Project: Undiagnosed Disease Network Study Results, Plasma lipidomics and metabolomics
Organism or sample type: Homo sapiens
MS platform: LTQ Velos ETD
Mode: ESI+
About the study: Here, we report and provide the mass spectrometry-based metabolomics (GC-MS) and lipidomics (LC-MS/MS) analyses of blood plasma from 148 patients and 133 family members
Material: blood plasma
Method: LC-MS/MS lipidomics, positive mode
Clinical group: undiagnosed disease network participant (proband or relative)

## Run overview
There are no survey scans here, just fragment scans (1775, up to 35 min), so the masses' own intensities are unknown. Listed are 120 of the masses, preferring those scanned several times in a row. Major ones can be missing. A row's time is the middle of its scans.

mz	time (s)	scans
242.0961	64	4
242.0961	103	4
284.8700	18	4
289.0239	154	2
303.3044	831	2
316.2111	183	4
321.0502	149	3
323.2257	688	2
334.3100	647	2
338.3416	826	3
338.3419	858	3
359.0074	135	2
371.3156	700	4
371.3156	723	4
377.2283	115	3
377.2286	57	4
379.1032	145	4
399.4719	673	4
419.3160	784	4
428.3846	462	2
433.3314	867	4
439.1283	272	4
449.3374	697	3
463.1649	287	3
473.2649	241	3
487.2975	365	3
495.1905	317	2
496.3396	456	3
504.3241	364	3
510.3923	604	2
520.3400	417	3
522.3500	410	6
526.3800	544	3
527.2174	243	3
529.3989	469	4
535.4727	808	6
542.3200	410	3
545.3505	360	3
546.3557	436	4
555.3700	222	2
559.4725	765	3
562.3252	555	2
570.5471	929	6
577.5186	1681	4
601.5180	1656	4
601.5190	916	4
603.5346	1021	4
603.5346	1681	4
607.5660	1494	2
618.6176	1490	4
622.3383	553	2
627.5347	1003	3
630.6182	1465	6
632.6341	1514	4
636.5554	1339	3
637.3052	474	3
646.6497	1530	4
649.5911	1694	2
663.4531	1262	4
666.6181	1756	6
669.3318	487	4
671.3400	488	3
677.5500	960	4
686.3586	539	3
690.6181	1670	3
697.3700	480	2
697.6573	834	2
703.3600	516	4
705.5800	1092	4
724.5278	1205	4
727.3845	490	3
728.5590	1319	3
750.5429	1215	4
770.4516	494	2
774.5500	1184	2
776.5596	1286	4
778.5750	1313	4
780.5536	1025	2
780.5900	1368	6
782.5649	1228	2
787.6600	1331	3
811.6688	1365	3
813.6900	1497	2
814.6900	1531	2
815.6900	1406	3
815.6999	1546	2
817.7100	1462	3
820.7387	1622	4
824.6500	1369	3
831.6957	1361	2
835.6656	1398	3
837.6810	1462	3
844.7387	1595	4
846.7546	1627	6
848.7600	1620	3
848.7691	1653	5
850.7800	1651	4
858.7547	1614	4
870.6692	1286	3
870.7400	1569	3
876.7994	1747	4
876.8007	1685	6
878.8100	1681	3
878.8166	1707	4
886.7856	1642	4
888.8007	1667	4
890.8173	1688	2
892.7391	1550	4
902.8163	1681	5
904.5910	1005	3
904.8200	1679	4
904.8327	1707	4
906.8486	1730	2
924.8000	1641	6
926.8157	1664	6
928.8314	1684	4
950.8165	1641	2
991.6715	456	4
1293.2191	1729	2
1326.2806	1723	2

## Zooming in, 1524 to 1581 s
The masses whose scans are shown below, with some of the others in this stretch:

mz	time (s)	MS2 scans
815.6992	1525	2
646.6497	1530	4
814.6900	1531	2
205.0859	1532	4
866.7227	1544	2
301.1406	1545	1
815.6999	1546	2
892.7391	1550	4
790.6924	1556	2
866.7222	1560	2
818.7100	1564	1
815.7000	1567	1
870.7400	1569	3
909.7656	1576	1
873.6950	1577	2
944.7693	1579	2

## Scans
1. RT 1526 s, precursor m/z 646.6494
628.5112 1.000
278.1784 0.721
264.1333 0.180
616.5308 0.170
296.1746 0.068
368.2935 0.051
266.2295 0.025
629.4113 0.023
Ion formula C43H84NO2+; adduct and structure open. A better scan would help confirm this. Some main peaks are unassigned, so the spectrum may be mixed.

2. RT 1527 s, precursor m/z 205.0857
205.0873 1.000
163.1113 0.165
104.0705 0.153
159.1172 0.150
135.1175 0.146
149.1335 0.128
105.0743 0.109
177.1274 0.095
Tentative composition C12H13O3+. A better scan would help confirm this.

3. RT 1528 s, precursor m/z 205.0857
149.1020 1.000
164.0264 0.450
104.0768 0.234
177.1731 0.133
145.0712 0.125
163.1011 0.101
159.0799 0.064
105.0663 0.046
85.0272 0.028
Tentative composition C12H13O3+. A better scan would help confirm this. Some main peaks are unassigned, so the spectrum may be mixed.

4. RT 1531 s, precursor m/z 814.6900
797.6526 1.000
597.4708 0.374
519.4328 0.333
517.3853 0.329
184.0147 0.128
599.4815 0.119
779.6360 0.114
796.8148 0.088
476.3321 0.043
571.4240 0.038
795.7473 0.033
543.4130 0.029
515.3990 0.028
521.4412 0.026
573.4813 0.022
Ion formula C51H92NO6+; adduct and structure open. A better scan would help confirm this.

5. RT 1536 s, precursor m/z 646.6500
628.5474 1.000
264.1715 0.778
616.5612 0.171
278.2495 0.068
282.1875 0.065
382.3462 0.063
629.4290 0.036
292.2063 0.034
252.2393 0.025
Ion formula C43H84NO2+; adduct and structure open. A better scan would help confirm this. Some main peaks are unassigned, so the spectrum may be mixed.

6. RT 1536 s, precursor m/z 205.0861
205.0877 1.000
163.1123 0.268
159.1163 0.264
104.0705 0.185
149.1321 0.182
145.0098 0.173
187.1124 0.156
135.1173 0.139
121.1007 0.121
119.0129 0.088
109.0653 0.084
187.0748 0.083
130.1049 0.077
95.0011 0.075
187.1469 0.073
Tentative composition C12H13O3+. A better scan would help confirm this.

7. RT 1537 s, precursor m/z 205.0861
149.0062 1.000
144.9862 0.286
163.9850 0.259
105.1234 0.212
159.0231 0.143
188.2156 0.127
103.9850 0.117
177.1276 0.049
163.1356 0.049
Tentative composition C12H13O3+. A better scan would help confirm this. Some main peaks are unassigned, so the spectrum may be mixed.

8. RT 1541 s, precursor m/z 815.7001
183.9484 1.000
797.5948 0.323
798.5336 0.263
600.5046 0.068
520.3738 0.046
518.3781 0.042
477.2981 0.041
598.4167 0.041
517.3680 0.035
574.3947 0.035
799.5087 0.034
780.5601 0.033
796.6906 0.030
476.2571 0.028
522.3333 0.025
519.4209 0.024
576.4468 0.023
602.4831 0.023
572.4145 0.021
Tentative composition C47H96N2O6P+. Some main peaks are unassigned, so the spectrum may be mixed.

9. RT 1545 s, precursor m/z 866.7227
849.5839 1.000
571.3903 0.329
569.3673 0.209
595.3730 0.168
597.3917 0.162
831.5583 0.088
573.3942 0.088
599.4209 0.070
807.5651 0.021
Ion formula C55H96NO6+; adduct and structure open. A better scan would help confirm this. Some main peaks are unassigned, so the spectrum may be mixed.

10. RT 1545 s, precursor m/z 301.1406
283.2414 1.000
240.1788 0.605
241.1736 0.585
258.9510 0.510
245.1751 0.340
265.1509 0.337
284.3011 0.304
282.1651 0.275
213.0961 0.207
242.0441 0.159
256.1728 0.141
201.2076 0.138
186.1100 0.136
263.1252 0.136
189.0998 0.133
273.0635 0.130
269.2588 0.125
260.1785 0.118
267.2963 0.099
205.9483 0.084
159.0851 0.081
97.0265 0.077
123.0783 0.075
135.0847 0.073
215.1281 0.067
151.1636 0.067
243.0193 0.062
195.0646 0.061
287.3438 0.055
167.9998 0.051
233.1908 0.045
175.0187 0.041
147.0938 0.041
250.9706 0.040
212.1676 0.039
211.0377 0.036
Tentative composition C16H22NaO4+. A better scan would help confirm this. Some main peaks are unassigned, so the spectrum may be mixed.

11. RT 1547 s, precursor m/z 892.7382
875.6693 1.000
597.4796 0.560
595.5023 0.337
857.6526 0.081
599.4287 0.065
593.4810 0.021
Ion formula C57H98NO6+; adduct and structure open. Some main peaks are unassigned, so the spectrum may be mixed.

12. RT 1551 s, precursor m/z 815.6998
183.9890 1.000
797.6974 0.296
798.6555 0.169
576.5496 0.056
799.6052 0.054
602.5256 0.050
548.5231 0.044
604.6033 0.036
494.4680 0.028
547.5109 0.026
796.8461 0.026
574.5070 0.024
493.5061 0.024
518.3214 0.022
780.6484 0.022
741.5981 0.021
Tentative composition C47H96N2O6P+. (p = 0.79).
Peak assignments:
  602.5256 C35H73NO4P+
  576.5496 C34H75NO3P+

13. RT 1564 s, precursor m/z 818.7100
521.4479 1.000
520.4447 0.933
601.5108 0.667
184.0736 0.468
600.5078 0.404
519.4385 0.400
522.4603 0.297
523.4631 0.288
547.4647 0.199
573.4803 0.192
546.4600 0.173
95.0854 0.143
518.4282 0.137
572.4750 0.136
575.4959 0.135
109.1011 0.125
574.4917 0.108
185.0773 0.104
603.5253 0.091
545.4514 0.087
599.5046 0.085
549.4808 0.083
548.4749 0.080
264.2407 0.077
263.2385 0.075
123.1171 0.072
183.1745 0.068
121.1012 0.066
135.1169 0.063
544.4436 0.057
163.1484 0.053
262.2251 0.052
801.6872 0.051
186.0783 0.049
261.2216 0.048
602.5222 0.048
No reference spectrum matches. No formula scored well. Low-mass fragments fit 163.1484 C12H19+, 135.1169 C10H15+, 123.1171 C9H15+, 121.1012 C9H13+, 109.1011 C8H13+, 95.0854 C7H11+.

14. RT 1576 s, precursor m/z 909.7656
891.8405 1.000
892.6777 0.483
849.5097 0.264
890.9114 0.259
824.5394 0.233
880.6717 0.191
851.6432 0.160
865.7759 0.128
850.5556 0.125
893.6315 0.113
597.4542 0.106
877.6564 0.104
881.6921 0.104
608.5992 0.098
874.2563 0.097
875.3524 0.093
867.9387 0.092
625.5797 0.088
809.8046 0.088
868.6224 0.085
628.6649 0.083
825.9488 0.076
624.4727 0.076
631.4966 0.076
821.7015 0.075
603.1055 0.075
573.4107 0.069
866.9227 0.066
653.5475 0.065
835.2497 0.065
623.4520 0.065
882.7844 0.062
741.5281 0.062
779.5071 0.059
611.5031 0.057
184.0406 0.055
Tentative composition C57H101N2O6+. This ion alone may not settle the call.

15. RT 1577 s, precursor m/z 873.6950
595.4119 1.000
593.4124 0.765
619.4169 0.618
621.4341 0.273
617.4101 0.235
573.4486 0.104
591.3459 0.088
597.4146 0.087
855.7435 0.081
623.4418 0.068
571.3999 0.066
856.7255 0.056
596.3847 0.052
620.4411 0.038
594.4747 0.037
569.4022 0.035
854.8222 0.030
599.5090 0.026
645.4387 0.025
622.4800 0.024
Ion formula C55H94NaO6+; adduct and structure open. A better scan would help confirm this.

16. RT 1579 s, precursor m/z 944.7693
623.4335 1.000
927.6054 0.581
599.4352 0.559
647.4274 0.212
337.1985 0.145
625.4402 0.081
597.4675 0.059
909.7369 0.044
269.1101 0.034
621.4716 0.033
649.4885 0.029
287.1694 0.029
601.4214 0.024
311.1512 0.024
Tentative composition C61H102NO6+. A better scan would help confirm this. (p = 0.85).
Peak assignments:
  909.7369 C61H97O5+ (H2O + NH3 lost)
  623.4335 C39H59O6+
  599.4352 C40H57NO3+•
  597.4675 C42H61O2+

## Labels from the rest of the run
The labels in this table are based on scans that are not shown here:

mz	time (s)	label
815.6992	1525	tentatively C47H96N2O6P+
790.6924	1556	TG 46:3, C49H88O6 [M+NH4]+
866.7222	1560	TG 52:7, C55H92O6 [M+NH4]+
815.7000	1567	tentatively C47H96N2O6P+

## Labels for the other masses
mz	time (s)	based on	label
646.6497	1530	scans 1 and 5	probably C43H84NO2+ (the spectrum may be mixed)
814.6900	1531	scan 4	probably C51H92NO6+
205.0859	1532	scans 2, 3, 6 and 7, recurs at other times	tentatively C12H13O3+ (perhaps background, or a peak's tail)
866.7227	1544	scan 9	probably C55H96NO6+ (the spectrum may be mixed)
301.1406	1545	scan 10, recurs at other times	tentatively C16H22NaO4+ (the spectrum may be mixed) (perhaps background, or a peak's tail)
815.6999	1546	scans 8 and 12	tentatively C47H96N2O6P+ (the spectrum may be mixed)
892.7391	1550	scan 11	probably C57H98NO6+ (the spectrum may be mixed)
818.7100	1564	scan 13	not assigned
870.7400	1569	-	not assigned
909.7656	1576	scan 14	tentatively C57H101N2O6+
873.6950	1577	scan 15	probably C55H94NaO6+
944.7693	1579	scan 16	tentatively C61H102NO6+